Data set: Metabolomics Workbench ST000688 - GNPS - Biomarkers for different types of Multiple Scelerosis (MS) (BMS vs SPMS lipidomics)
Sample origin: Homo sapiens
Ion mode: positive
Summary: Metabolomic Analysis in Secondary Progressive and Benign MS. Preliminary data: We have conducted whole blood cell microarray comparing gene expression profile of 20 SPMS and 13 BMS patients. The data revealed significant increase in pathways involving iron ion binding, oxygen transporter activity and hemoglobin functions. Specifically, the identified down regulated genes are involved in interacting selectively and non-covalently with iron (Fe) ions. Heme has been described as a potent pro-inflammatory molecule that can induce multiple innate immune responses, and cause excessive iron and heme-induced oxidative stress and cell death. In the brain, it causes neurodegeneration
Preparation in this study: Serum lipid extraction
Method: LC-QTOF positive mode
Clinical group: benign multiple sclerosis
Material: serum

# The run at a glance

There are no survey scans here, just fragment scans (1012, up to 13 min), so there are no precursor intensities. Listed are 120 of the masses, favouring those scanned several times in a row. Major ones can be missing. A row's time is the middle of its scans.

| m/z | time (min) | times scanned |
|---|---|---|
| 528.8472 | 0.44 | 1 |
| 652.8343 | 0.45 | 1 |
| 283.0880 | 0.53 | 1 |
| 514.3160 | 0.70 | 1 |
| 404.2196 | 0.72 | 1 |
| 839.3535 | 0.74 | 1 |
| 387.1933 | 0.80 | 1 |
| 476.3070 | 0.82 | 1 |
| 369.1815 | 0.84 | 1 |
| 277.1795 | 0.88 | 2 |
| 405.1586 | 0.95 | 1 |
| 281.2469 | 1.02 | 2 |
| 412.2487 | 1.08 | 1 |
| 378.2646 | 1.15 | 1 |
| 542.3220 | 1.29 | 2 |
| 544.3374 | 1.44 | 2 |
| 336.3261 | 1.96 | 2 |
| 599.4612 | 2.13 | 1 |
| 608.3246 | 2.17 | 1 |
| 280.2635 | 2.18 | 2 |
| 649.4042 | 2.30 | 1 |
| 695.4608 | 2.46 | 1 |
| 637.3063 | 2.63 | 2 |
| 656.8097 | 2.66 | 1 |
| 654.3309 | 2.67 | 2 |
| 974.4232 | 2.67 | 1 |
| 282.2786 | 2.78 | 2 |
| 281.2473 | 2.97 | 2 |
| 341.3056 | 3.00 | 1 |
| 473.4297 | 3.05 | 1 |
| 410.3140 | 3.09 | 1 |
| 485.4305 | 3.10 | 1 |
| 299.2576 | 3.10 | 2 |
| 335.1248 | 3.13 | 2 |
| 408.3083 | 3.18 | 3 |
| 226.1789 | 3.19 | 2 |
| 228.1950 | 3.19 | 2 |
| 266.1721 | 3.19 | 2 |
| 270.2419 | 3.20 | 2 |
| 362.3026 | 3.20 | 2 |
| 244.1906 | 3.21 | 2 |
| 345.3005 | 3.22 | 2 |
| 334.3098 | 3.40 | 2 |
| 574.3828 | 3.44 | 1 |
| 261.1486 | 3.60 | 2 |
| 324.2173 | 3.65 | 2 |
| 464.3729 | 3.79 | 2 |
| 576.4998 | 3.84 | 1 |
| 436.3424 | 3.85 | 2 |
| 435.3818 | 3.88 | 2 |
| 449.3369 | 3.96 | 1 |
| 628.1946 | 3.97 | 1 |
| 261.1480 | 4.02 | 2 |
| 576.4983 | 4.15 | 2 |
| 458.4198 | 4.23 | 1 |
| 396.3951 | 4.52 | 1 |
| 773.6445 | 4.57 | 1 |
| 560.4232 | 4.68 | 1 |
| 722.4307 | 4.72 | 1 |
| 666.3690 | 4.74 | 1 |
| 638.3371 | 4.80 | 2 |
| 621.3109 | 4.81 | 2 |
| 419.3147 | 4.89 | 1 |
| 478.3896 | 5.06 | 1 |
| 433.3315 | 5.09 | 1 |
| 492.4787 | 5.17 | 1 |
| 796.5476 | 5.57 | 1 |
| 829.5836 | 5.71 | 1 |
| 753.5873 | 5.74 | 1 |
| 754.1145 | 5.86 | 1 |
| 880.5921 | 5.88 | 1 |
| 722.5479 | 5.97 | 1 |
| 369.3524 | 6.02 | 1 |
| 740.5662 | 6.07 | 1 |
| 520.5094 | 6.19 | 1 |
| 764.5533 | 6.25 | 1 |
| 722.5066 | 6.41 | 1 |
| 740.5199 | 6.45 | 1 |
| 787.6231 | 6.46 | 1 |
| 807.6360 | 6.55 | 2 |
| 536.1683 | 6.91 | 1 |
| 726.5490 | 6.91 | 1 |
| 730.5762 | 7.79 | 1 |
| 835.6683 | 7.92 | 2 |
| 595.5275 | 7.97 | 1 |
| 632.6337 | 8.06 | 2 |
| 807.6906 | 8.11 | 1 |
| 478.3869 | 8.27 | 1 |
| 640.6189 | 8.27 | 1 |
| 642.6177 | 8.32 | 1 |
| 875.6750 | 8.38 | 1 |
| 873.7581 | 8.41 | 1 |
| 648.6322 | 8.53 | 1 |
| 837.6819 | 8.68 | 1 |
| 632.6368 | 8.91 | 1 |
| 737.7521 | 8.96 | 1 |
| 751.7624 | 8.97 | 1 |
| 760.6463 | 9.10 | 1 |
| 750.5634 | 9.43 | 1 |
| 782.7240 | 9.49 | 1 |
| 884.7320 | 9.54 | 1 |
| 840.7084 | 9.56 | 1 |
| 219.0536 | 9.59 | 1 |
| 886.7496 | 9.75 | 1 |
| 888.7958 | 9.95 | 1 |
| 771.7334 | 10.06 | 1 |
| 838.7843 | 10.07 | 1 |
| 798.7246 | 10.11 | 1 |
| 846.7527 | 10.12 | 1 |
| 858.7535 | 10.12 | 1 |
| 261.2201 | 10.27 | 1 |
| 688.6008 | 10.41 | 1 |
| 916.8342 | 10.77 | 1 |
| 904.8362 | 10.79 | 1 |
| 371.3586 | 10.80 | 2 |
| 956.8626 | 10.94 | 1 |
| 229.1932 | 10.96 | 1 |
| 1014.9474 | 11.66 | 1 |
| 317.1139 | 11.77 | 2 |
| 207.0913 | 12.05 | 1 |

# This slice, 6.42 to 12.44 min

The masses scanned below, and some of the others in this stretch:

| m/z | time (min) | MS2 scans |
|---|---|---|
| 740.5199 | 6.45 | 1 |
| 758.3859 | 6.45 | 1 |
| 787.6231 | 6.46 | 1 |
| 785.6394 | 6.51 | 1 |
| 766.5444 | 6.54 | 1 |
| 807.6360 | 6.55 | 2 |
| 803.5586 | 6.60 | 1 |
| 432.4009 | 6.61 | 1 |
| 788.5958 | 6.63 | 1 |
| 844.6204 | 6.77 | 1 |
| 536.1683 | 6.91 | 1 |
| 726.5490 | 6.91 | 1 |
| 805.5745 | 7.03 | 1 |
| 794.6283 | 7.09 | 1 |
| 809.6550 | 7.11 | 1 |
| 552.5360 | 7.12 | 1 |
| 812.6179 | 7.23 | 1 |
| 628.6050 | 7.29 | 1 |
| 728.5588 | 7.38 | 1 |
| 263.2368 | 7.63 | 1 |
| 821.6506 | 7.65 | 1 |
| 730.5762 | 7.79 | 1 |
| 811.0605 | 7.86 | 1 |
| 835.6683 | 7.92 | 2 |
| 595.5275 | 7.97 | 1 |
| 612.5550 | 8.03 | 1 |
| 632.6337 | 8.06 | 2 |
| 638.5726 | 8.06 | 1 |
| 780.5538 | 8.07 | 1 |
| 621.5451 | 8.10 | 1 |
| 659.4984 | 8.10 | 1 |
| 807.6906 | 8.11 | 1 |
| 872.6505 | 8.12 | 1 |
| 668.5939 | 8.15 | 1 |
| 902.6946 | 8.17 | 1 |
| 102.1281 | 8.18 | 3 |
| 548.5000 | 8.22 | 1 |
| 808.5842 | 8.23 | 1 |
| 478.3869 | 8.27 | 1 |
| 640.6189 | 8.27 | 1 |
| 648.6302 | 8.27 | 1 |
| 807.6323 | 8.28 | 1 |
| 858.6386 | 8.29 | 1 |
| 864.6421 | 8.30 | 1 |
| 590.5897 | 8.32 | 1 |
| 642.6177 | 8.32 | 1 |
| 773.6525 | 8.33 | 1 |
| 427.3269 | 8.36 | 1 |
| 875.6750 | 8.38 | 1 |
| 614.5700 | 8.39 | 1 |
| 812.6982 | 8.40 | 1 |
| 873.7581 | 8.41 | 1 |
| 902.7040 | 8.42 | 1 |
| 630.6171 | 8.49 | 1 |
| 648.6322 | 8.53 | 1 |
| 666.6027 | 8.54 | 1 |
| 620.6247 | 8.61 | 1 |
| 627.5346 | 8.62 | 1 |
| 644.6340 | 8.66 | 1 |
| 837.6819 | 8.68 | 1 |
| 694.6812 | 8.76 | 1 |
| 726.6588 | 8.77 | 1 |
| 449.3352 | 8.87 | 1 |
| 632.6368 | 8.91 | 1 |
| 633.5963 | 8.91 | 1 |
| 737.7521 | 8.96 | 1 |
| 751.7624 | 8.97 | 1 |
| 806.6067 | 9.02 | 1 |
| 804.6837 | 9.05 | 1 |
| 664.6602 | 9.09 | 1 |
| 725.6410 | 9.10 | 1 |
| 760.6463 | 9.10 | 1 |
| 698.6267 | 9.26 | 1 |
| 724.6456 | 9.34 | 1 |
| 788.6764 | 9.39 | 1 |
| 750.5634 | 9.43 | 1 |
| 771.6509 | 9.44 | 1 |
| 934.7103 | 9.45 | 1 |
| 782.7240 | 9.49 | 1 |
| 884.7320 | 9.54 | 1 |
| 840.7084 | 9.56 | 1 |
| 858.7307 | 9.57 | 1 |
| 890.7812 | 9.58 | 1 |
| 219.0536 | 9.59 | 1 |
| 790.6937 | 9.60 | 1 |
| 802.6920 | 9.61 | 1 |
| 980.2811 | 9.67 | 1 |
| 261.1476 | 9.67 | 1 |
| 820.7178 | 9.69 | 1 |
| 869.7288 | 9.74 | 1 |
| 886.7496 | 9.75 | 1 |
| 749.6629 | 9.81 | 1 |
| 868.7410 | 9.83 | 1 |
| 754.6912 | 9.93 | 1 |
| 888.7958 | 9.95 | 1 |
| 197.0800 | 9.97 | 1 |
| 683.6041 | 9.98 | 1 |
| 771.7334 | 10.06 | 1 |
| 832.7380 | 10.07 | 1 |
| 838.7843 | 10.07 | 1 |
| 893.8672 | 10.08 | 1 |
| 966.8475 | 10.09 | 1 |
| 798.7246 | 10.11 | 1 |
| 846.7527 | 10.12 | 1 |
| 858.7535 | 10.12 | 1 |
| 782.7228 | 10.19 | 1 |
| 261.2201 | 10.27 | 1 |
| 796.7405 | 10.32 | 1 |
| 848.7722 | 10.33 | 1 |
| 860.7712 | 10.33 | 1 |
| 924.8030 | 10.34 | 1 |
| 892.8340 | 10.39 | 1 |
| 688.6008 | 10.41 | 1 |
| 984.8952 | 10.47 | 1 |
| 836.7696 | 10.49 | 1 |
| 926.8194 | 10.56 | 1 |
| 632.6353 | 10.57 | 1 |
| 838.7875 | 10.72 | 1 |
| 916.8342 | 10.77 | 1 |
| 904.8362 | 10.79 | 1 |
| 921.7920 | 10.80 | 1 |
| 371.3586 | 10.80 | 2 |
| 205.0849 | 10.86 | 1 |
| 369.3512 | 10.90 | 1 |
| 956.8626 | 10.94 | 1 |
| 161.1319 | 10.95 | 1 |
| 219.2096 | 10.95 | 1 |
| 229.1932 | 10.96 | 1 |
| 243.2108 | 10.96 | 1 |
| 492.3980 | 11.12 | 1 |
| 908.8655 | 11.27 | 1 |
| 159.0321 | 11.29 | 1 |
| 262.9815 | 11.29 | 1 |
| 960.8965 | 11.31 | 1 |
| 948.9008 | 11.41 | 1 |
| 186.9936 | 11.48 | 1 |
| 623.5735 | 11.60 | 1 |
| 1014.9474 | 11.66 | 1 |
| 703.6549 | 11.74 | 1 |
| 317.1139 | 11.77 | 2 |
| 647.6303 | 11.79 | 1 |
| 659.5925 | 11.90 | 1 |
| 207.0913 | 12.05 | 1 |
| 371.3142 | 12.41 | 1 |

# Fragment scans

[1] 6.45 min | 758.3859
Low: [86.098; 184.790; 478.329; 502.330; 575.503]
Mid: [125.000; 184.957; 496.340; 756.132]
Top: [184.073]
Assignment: Formula candidates: C42H57NNaO10+, score 0.09.

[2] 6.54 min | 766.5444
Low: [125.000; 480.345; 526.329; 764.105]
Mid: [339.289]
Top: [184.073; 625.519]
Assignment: Ion formula probably C43H77NO8P+. A better scan would help confirm this. Estimated probability 0.63.
Peak formulas, by exact mass: 625.519: C41H69O4+ loss of C2H8NO4P | 526.329: C28H49NO6P+ | 339.289: C21H39O3+ | 184.073: C5H15NO4P+

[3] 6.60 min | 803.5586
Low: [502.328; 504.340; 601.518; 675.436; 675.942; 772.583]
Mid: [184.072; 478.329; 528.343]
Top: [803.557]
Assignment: Ion formula probably C40H81N2NaO10P+. Another ion of the same compound would help confirm this. Estimated probability 0.65.
Peak formulas, by exact mass: 803.557: C40H81N2NaO10P+ precursor | 528.343: C26H52NNaO6P+

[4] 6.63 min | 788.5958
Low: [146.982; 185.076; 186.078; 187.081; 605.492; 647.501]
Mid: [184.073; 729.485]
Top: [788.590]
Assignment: Ion formula probably C47H83NO6P+.

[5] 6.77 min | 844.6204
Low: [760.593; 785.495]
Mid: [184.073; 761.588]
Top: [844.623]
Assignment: Ion formula probably C50H87NO7P+. Estimated probability 0.64.
Peak formulas, by exact mass: 844.623: C50H87NO7P+ precursor | 184.073: C5H15NO4P+

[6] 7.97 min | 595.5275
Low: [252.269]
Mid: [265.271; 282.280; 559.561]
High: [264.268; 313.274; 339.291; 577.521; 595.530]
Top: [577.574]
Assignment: Ion formula C37H71O5+; adduct and structure open.

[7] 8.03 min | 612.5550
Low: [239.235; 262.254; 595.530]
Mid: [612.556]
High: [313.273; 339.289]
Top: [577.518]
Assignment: diacylglycerol; DG 16:0_18:1; C37H70O5; [M+NH4]+.
Peak formulas, by exact mass: 612.556: C37H74NO5+ precursor | 595.530: C37H71O5+ loss of NH3 | 577.518: C37H69O4+ loss of H2O + NH3 | 339.289: C21H39O3+ | 313.273: C19H37O3+

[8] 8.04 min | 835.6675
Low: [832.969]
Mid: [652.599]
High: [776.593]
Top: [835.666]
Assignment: Probably SM 42:2;O2, C47H93N2O6P, as [M+Na]+. Estimated probability 0.82.
Peak formulas, by exact mass: 835.666: C47H93N2NaO6P+ precursor | 776.593: C44H84NNaO6P+ loss of C3H9N

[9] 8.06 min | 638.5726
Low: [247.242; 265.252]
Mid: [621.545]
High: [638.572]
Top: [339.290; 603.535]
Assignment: [M+NH4]+ of DG 18:1_18:1, C39H72O5 (rule-based lipid annotation).
Peak formulas, by exact mass: 638.572: C39H76NO5+ precursor | 621.545: C39H73O5+ loss of NH3 | 603.535: C39H71O4+ loss of H2O + NH3 | 339.290: C21H39O3+

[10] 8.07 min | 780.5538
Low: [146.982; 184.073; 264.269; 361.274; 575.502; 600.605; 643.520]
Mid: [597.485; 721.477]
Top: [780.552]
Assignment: Probably PC 36:5, C44H78NO8P, as [M+H]+. Estimated probability 0.88.
Peak formulas, by exact mass: 780.552: C44H79NO8P+ precursor | 721.477: C41H70O8P+ loss of C3H9N | 643.520: C41H72O3P+ loss of C3H7NO5 | 600.605: C41H78NO+ loss of C3HO7P | 575.502: C37H67O4+ | 361.274: C23H37O3+ | 264.269: C18H34N+ | 184.073: C5H15NO4P+

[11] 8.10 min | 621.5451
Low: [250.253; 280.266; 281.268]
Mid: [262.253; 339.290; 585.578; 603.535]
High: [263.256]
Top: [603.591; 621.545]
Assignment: Comes out with scan 9, and the two masses fit one molecule, C39H72O5, as [M+NH4]+ there and [M+H]+ here. So this ion is probably C39H73O5+.

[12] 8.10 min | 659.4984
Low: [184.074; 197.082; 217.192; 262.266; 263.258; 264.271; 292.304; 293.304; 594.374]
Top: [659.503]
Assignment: Elutes with scan 9, and the two masses fit one molecule, C39H72O5, as [M+NH4]+ there and [M+K]+ here. That would make the ion C39H72KO5+.

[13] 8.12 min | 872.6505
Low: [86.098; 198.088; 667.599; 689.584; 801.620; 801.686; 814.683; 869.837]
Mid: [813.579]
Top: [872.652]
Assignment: Probably PC O-42:5, C50H92NO7P, as [M+Na]+. A better scan would help confirm this. Estimated probability 0.80.
Peak formulas, by exact mass: 872.652: C50H92NNaO7P+ precursor | 813.579: C47H83NaO7P+ loss of C3H9N

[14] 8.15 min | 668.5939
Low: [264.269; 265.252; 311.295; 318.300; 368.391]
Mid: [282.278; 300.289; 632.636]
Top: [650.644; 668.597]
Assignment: Ion formula C42H79NNaO3+; adduct and structure open. Another ion of the same compound would help confirm this.

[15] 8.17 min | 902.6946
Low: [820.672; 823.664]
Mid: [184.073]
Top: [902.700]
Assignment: Ion formula probably C54H97NO7P+. A better scan would help confirm this. Estimated probability 0.53.
Peak formulas, by exact mass: 902.700: C54H97NO7P+ precursor | 820.672: C53H91NO3P+ | 184.073: C5H15NO4P+

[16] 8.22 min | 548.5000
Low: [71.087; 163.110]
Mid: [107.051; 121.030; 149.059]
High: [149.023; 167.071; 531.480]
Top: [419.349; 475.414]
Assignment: Likely Irganox 1076, CCCCCCCCCCCCCCCCCCOC(=O)CCc1cc(C(C)(C)C)c(O)c(C(C)(C)C)c1 or a close isomer (C35H62O3, [M+NH4]+). Estimated probability 0.76. Class: Fatty Acyls.
Peak formulas, by exact mass: 531.480: C35H63O3+ loss of NH3 | 475.414: C31H55O3+ loss of C4H11N | 419.349: C27H47O3+ loss of C8H19N | 149.059: C9H9O2+

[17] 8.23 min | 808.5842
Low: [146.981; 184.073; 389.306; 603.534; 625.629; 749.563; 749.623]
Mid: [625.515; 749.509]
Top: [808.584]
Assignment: Ion formula probably C44H84NNaO8P+. Estimated probability 0.53. Class: Glycerophospholipids.
Peak formulas, by exact mass: 808.584: C44H84NNaO8P+ precursor | 749.509: C41H75NaO8P+ loss of C3H9N | 389.306: C25H41O3+ | 146.981: C2H5NaO4P+

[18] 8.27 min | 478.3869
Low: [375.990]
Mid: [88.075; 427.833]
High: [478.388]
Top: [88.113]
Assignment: Ion formula probably C29H52NO4+. Estimated probability 0.87.
Peak formulas, by exact mass: 478.388: C29H52NO4+ precursor | 88.113: C5H14N+ | 88.075: C4H10NO+

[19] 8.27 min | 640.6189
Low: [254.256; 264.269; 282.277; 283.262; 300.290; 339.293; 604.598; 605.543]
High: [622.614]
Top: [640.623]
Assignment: C40H82NO4+; most likely C40H81NO4 as [M+H]+. No structure assigned. Estimated probability 0.93. Class: Sphingolipids.
Peak formulas, by exact mass: 640.623: C40H82NO4+ precursor | 622.614: C40H80NO3+ loss of H2O | 604.598: C40H78NO2+ loss of 2 H2O | 300.290: C18H38NO2+ | 283.262: C18H35O2+ | 282.277: C18H36NO+ | 264.269: C18H34N+

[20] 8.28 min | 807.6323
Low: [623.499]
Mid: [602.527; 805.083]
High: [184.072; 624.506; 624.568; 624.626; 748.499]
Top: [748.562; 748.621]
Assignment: Probably SM 40:2;O2, C45H89N2O6P, as [M+Na]+. Estimated probability 0.76.
Peak formulas, by exact mass: 748.562: C42H80NNaO6P+ loss of C3H9N | 624.626: C40H82NO3+ loss of C5H7NNaO3P | 624.506: C35H72NNaO4P+ loss of C10H17NO2

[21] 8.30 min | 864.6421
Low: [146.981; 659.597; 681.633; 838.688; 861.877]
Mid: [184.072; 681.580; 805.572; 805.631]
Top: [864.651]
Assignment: A weak lead: PC 40:2, C48H92NO8P, [M+Na]+. Another ion of the same compound would help confirm this. Estimated probability 0.59.
Peak formulas, by exact mass: 864.651: C48H92NNaO8P+ precursor | 805.572: C45H83NaO8P+ loss of C3H9N | 146.981: C2H5NaO4P+

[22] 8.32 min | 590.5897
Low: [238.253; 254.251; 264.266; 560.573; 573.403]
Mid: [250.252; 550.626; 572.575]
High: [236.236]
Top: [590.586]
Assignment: A weak lead: Cer 39:1;O2, C39H77NO3, [M+H-H2O]+. Estimated probability 0.55.
Peak formulas, by exact mass: 590.586: C39H76NO2+ precursor | 572.575: C39H74NO+ loss of H2O | 560.573: C38H74NO+ loss of CH2O | 264.266: C18H34N+ | 250.252: C17H32N+ | 238.253: C16H32N+ | 236.236: C16H30N+

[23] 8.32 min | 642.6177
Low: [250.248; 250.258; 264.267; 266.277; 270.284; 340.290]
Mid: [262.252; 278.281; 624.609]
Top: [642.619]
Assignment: [M+H-H2O]+ of Cer 43:3;O2, C43H81NO3 (rule-based lipid annotation). Sum composition; the individual chains are not resolved.
Peak formulas, by exact mass: 642.619: C43H80NO2+ precursor | 624.609: C43H78NO+ loss of H2O | 264.267: C18H34N+ | 262.252: C18H32N+

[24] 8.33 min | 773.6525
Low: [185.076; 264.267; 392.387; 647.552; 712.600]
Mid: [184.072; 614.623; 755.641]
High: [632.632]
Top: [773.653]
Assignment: Ion formula C44H90N2O6P+; adduct and structure open. Estimated probability 1.00. Class: Organic phosphoric acids and derivatives.
Peak formulas, by exact mass: 773.653: C44H90N2O6P+ precursor | 755.641: C44H88N2O5P+ loss of H2O | 712.600: C42H83NO5P+ loss of C2H7NO | 632.632: C42H82NO2+ loss of C2H8NO4P | 614.623: C42H80NO+ | 184.072: C5H15NO4P+

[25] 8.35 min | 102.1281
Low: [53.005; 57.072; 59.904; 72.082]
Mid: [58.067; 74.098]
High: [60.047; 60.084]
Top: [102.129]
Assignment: Ion formula probably C6H16N+.

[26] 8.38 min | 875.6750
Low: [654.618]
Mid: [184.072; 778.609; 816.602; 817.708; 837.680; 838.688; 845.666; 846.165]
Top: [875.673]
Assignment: Precursor loses CH2O to 845.666, C3H9N to 816.602.

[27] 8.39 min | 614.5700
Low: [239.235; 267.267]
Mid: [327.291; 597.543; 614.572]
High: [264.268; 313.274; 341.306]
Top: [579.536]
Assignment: Ion formula C37H76NO5+; adduct and structure open. Estimated probability 1.00. Class: Glycerolipids.
Peak formulas, by exact mass: 614.572: C37H76NO5+ precursor | 597.543: C37H73O5+ loss of NH3 | 579.536: C37H71O4+ loss of H2O + NH3 | 341.306: C21H41O3+ | 327.291: C20H39O3+ | 313.274: C19H37O3+ | 264.268: C18H34N+

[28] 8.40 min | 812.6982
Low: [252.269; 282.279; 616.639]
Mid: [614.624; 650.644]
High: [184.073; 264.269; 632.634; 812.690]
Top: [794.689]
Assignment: Precursor loses H2O to 794.689, C6H12O6 to 632.634.

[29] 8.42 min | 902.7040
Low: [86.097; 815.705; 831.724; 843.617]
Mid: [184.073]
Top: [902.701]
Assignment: Ion formula probably C54H97NO7P+. Estimated probability 0.72. Class: Glycerophospholipids.
Peak formulas, by exact mass: 902.701: C54H97NO7P+ precursor | 184.073: C5H15NO4P+ | 86.097: C5H12N+

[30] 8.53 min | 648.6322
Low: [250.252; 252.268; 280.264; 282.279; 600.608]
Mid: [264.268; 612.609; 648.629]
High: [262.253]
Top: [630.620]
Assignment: Ion formula C42H82NO3+; adduct and structure open. Estimated probability 1.00. Class: Sphingolipids.
Peak formulas, by exact mass: 648.629: C42H82NO3+ precursor | 630.620: C42H80NO2+ loss of H2O | 612.609: C42H78NO+ loss of 2 H2O | 280.264: C18H34NO+ | 264.268: C18H34N+ | 262.253: C18H32N+

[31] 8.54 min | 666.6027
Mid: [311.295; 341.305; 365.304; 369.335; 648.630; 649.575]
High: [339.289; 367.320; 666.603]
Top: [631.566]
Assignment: Lipid: DG 18:1_20:1 (C41H76O5, [M+NH4]+).
Peak formulas, by exact mass: 666.603: C41H80NO5+ precursor | 649.575: C41H77O5+ loss of NH3 | 631.566: C41H75O4+ loss of H2O + NH3 | 369.335: C23H45O3+ | 367.320: C23H43O3+ | 365.304: C23H41O3+ | 341.305: C21H41O3+ | 339.289: C21H39O3+ | 311.295: C20H39O2+

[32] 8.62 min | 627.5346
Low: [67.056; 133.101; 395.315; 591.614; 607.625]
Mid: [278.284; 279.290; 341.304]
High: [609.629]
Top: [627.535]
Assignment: Ion formula probably C41H71O4+. This spectrum alone may not be enough to confirm it.

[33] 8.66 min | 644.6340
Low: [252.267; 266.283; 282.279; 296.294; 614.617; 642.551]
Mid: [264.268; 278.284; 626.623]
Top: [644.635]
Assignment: Lipid: Cer 43:2;O2 (C43H83NO3, [M+H-H2O]+).
Peak formulas, by exact mass: 644.635: C43H82NO2+ precursor | 626.623: C43H80NO+ loss of H2O | 296.294: C19H38NO+ | 282.279: C18H36NO+ | 278.284: C19H36N+ | 266.283: C18H36N+ | 264.268: C18H34N+ | 252.267: C17H34N+

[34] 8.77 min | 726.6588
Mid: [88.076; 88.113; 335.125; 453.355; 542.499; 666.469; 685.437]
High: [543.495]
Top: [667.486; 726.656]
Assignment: Fragments with one fitting formula: 88.113 C5H14N+, 88.076 C4H10NO+.

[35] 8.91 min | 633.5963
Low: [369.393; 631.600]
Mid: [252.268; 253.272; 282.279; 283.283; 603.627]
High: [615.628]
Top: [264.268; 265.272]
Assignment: Ion formula probably C43H78NaO+. Another ion of the same compound would help confirm this. Much of the strong signal is not assigned to this ion.

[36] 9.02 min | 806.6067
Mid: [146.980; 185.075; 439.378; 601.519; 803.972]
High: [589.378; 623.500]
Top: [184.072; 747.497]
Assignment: Ion formula probably C47H85NO7P+. Estimated probability 0.81. Class: Glycerophospholipids.
Peak formulas, by exact mass: 601.519: C39H69O4+ | 439.378: C27H51O4+ | 184.072: C5H15NO4P+

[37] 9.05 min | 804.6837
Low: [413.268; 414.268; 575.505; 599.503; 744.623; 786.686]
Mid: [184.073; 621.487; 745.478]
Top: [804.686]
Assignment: [M+H]+ of PC O-38:0, C46H94NO7P (rule-based lipid annotation).
Peak formulas, by exact mass: 804.686: C46H95NO7P+ precursor | 621.487: C34H70O7P+ loss of C12H25N | 184.073: C5H15NO4P+

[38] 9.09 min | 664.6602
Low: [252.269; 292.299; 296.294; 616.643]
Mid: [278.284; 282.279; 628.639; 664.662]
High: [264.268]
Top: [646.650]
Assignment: Fragments are those of a ceramide. Mass fits Cer 43:1;O2, C43H85NO3, as [M+H]+.
Peak formulas, by exact mass: 664.662: C43H86NO3+ precursor | 646.650: C43H84NO2+ loss of H2O | 628.639: C43H82NO+ loss of 2 H2O | 282.279: C18H36NO+ | 278.284: C19H36N+ | 264.268: C18H34N+

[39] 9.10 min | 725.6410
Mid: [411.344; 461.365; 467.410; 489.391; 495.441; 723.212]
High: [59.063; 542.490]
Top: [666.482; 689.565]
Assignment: Ion formula C43H85N2O6+; adduct and structure open. Another ion of the same compound would help confirm this.

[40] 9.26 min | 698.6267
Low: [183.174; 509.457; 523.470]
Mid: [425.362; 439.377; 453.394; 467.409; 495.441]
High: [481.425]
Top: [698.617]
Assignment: [M+NH4]+ of TG 39:0, C42H80O6 (rule-based lipid annotation).
Peak formulas, by exact mass: 509.457: C32H61O4+ loss of C10H23NO2 | 495.441: C31H59O4+ | 481.425: C30H57O4+ | 467.409: C29H55O4+ | 453.394: C28H53O4+ | 439.377: C27H51O4+ | 425.362: C26H49O4+

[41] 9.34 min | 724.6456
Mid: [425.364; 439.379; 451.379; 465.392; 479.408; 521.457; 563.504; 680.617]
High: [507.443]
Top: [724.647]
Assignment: Ion formula C44H86NO6+; adduct and structure open. Estimated probability 1.00. Class: Glycerolipids.
Peak formulas, by exact mass: 724.647: C44H86NO6+ precursor | 680.617: C42H82NO5+ loss of C2H4O | 563.504: C36H67O4+ loss of C8H19NO2 | 521.457: C33H61O4+ | 507.443: C32H59O4+ | 479.408: C30H55O4+ | 465.392: C29H53O4+ | 451.379: C28H51O4+ | 439.379: C27H51O4+ | 425.364: C26H49O4+

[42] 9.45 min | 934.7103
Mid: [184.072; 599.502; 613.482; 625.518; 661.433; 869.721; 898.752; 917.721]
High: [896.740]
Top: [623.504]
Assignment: Ion formula probably C56H97NNaO8+. Another ion of the same compound would help confirm this. Estimated probability 0.58.
Peak formulas, by exact mass: 869.721: C55H97O7+ loss of CNNaO

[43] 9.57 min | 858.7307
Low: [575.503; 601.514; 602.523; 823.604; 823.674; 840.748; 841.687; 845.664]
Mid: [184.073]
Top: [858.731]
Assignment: Lipid: PC O-42:1 (C50H100NO7P, [M+H]+).
Peak formulas, by exact mass: 858.731: C50H101NO7P+ precursor | 602.523: C35H73NO4P+ | 184.073: C5H15NO4P+

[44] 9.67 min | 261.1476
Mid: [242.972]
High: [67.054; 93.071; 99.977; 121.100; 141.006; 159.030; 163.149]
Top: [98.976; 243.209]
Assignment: Ion formula probably C16H21O3+. This spectrum alone may not be enough to confirm it.

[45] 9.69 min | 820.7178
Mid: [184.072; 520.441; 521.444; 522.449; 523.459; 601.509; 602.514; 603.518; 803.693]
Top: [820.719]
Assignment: Precursor loses NH3 to 803.693.

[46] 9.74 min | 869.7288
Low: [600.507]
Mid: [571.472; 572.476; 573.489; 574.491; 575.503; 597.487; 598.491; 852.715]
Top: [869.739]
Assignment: Ion formula probably C55H97O7+. Another ion of the same compound would help confirm this. Estimated probability 0.77.
Peak formulas, by exact mass: 852.715: C55H96O6+• | 600.507: C39H68O4+• | 598.491: C39H66O4+• | 597.487: C39H65O4+ | 575.503: C37H67O4+ | 573.489: C37H65O4+ | 572.476: C37H64O4+• | 571.472: C37H63O4+

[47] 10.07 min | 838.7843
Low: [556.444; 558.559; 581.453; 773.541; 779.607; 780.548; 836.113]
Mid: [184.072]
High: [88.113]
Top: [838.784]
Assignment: Ion formula probably C52H104NO6+. Estimated probability 0.80.

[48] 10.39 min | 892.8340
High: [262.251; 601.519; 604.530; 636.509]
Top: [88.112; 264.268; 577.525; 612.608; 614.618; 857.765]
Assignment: Ion formula C56H110NO6+; adduct and structure open.

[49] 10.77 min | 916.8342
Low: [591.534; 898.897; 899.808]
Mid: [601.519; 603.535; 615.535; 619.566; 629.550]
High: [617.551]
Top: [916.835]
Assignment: triacylglycerol; TG 55:3; C58H106O6; [M+NH4]+.
Peak formulas, by exact mass: 916.835: C58H110NO6+ precursor | 899.808: C58H107O6+ loss of NH3 | 629.550: C41H73O4+ | 619.566: C40H75O4+ | 617.551: C40H73O4+ | 615.535: C40H71O4+ | 603.535: C39H71O4+ | 601.519: C39H69O4+ | 591.534: C38H71O4+

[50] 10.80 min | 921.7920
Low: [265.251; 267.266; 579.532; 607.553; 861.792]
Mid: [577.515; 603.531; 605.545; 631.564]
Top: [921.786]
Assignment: Comes out with scan 49, and the two masses fit one molecule, C58H106O6, as [M+NH4]+ there and [M+Na]+ here. That would make the ion C58H106NaO6+.
Peak formulas, by exact mass: 921.786: C58H106NaO6+ precursor | 605.545: C37H74NaO4+

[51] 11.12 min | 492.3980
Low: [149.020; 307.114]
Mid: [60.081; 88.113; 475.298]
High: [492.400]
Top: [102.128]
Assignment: Fragments with one fitting formula: 102.128 C6H16N+, 88.113 C5H14N+, 60.081 C3H10N+.

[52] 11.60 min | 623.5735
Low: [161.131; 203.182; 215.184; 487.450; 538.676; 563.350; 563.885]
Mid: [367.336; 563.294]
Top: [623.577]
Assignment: Ion formula probably C43H75O2+. A better scan would help confirm this.

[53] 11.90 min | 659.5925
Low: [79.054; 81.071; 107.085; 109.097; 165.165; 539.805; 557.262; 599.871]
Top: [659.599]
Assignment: Fragments with one fitting formula: 165.165 C12H21+, 107.085 C8H11+, 79.054 C6H7+.

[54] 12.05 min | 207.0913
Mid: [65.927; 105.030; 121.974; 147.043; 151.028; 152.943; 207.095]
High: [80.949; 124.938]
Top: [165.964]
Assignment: Reads as calcium adduct ion (CaC8H18NONa+). Estimated probability 0.67.

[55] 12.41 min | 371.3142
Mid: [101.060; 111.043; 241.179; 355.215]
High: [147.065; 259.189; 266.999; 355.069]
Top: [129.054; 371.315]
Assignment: C22H43O4+; most likely C22H42O4 as [M+H]+. No structure assigned. Estimated probability 0.95. Class: Fatty Acyls.
Peak formulas, by exact mass: 371.315: C22H43O4+ precursor | 259.189: C14H27O4+ loss of C8H16 | 241.179: C14H25O3+ loss of C8H18O | 147.065: C6H11O4+ | 129.054: C6H9O3+ | 111.043: C6H7O2+ | 101.060: C5H9O2+

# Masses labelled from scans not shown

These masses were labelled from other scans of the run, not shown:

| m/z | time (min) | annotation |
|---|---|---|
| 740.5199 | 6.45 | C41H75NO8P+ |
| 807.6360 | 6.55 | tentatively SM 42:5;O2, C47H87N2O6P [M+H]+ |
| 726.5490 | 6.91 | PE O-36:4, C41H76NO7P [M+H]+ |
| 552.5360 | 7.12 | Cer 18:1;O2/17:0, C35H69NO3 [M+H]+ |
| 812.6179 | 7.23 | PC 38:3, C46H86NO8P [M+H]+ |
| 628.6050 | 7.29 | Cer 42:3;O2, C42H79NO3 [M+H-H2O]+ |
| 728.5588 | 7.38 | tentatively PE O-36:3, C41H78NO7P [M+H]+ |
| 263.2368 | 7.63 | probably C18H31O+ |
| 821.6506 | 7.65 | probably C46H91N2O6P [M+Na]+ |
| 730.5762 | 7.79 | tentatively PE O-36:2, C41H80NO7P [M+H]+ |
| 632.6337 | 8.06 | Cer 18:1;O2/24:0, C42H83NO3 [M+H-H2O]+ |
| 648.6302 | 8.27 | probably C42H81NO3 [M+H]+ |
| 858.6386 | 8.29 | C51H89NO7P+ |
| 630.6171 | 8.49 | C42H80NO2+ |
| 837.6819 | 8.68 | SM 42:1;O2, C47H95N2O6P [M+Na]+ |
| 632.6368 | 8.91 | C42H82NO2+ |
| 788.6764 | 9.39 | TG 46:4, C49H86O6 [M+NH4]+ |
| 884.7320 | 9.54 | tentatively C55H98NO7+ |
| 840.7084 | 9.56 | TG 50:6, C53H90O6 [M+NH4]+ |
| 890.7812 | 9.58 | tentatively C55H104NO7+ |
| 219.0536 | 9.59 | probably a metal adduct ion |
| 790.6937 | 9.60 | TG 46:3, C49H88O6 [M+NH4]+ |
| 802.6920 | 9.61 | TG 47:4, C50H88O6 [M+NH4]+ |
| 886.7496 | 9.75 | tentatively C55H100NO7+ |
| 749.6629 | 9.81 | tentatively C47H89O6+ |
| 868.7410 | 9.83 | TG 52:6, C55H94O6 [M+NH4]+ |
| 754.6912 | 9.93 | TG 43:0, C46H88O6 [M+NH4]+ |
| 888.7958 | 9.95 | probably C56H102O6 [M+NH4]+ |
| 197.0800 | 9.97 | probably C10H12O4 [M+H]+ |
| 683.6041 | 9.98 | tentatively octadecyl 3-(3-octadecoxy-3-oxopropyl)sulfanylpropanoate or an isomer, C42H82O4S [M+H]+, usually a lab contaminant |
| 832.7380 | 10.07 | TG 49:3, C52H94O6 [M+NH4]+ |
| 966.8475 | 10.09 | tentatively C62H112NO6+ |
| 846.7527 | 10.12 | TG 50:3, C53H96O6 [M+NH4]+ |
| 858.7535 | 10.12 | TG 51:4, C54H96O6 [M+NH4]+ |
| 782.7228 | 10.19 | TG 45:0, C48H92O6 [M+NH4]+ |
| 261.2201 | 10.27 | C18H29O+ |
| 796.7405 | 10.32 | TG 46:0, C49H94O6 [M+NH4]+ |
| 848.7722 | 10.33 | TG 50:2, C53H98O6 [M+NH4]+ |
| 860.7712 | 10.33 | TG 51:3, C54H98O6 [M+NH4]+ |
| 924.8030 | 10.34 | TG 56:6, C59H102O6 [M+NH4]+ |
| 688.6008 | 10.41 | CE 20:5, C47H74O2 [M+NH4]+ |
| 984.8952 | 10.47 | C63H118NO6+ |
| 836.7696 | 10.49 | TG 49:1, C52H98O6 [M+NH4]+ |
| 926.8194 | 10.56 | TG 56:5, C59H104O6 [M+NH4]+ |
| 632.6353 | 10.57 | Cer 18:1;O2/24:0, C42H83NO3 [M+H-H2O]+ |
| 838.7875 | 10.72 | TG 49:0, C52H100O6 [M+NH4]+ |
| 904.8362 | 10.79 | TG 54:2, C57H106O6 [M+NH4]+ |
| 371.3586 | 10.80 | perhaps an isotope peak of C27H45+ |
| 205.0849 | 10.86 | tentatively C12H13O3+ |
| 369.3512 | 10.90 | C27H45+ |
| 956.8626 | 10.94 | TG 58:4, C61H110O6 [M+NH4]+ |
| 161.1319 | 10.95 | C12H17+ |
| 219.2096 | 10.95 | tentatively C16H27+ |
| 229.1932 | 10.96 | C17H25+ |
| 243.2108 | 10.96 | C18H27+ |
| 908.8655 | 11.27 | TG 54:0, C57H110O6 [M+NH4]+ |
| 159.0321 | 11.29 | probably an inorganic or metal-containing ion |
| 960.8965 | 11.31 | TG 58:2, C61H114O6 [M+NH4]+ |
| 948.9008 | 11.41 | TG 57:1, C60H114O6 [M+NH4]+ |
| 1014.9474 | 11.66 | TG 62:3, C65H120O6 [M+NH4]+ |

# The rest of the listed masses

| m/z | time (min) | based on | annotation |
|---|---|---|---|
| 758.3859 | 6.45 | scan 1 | unassigned |
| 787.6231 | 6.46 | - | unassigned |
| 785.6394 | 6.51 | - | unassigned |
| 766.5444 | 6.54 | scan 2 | tentatively C43H77NO8P+ |
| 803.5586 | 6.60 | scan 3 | tentatively C40H81N2NaO10P+ |
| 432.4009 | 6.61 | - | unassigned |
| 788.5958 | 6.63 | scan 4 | tentatively C47H83NO6P+ |
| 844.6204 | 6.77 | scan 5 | tentatively C50H87NO7P+ |
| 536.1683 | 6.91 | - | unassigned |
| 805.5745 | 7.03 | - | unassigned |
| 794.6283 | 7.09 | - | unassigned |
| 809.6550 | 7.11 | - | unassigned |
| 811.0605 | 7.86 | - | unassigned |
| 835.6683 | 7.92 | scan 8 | likely SM 42:2;O2, C47H93N2O6P [M+Na]+ |
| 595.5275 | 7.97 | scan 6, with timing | probably [M+H]+ of the molecule that gives 612.5550 (DG 16:0_18:1) |
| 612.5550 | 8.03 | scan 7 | DG 16:0_18:1, C37H70O5 [M+NH4]+ |
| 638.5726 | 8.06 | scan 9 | DG 18:1_18:1, C39H72O5 [M+NH4]+ |
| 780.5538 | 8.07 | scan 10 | likely PC 36:5, C44H78NO8P [M+H]+ |
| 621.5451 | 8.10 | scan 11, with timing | probably [M+H]+ of the molecule that gives 638.5726 (DG 18:1_18:1) |
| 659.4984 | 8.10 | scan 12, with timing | probably [M+K]+ of the molecule that gives 638.5726 (DG 18:1_18:1) |
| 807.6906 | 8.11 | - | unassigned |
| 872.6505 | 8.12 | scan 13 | likely PC O-42:5, C50H92NO7P [M+Na]+ |
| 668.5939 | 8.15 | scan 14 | probably C42H79NNaO3+ |
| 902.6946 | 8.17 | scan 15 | tentatively C54H97NO7P+ |
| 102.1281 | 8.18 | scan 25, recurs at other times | tentatively C6H16N+ (perhaps background, or a peak's tail) |
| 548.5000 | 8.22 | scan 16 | likely Irganox 1076 or an isomer, C35H62O3 [M+NH4]+, usually a lab contaminant |
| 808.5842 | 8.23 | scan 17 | tentatively C44H84NNaO8P+ |
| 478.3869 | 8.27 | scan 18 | tentatively C29H52NO4+ |
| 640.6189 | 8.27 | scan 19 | probably C40H81NO4 [M+H]+ |
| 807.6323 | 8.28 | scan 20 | likely SM 40:2;O2, C45H89N2O6P [M+Na]+ |
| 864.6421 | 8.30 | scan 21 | tentatively PC 40:2, C48H92NO8P [M+Na]+ |
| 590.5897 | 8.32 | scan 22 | tentatively Cer 39:1;O2, C39H77NO3 [M+H-H2O]+ |
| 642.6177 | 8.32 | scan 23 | Cer 43:3;O2, C43H81NO3 [M+H-H2O]+ |
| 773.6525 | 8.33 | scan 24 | C44H90N2O6P+ |
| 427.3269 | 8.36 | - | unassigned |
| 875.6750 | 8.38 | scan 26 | unassigned |
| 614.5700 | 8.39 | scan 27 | C37H76NO5+ |
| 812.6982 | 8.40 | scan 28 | unassigned |
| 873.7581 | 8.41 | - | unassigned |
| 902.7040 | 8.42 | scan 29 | tentatively C54H97NO7P+ |
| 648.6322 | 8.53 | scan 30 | C42H82NO3+ |
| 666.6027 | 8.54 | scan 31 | DG 18:1_20:1, C41H76O5 [M+NH4]+ |
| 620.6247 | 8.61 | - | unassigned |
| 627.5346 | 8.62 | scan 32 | tentatively C41H71O4+ |
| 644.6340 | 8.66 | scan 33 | Cer 43:2;O2, C43H83NO3 [M+H-H2O]+ |
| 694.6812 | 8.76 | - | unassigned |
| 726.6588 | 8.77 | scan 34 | unassigned |
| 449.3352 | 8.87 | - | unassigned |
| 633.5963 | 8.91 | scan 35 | tentatively C43H78NaO+ (the spectrum may be mixed) |
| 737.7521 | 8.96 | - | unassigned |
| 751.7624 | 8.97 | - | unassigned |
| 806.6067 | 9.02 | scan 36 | tentatively C47H85NO7P+ |
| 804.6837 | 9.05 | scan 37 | PC O-38:0, C46H94NO7P [M+H]+ |
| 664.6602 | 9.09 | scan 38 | Cer 43:1;O2, C43H85NO3 [M+H]+ |
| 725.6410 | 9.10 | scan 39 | probably C43H85N2O6+ |
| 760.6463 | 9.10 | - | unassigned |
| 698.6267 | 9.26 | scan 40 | TG 39:0, C42H80O6 [M+NH4]+ |
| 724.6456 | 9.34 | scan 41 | C44H86NO6+ |
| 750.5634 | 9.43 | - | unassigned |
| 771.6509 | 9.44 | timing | probably [M+H]+ of the molecule that gives 788.6764 (TG 46:4) |
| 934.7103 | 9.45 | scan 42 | tentatively C56H97NNaO8+ |
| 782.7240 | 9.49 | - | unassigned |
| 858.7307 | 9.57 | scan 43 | PC O-42:1, C50H100NO7P [M+H]+ |
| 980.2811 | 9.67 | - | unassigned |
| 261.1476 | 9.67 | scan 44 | tentatively C16H21O3+ |
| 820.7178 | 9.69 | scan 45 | unassigned |
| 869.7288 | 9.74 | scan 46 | tentatively C55H97O7+ |
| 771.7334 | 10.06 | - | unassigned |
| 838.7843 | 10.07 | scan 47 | tentatively C52H104NO6+ |
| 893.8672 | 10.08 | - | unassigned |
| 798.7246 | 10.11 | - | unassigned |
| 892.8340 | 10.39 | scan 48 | probably C56H110NO6+ |
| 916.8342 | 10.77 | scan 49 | TG 55:3, C58H106O6 [M+NH4]+ |
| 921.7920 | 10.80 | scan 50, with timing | probably [M+Na]+ of the molecule that gives 916.8342 (TG 55:3) |
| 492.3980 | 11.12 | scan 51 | unassigned |
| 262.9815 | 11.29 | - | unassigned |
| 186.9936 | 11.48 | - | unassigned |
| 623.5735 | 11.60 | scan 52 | tentatively C43H75O2+ |
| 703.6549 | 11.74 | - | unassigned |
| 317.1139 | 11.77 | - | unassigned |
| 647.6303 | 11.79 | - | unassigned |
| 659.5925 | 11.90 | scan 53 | unassigned |
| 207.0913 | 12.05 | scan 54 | probably a calcium adduct ion |
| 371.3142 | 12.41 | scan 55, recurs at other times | probably C22H42O4 [M+H]+ (perhaps background, or a peak's tail) |

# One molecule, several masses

- At 8.03 min, 2 masses probably come from one molecule, DG 16:0_18:1 (C37H70O5): 612.5550 [M+NH4]+ and 595.5275 [M+H]+.
- At 8.06 min, 3 masses probably come from one molecule, DG 18:1_18:1 (C39H72O5): 638.5726 [M+NH4]+, 621.5451 [M+H]+ and 659.4984 [M+K]+.
- At 9.39 min, 2 masses probably come from one molecule, TG 46:4 (C49H86O6): 788.6764 [M+NH4]+ and 771.6509 [M+H]+.
- At 10.77 min, 2 masses probably come from one molecule, TG 55:3 (C58H106O6): 916.8342 [M+NH4]+ and 921.7920 [M+Na]+.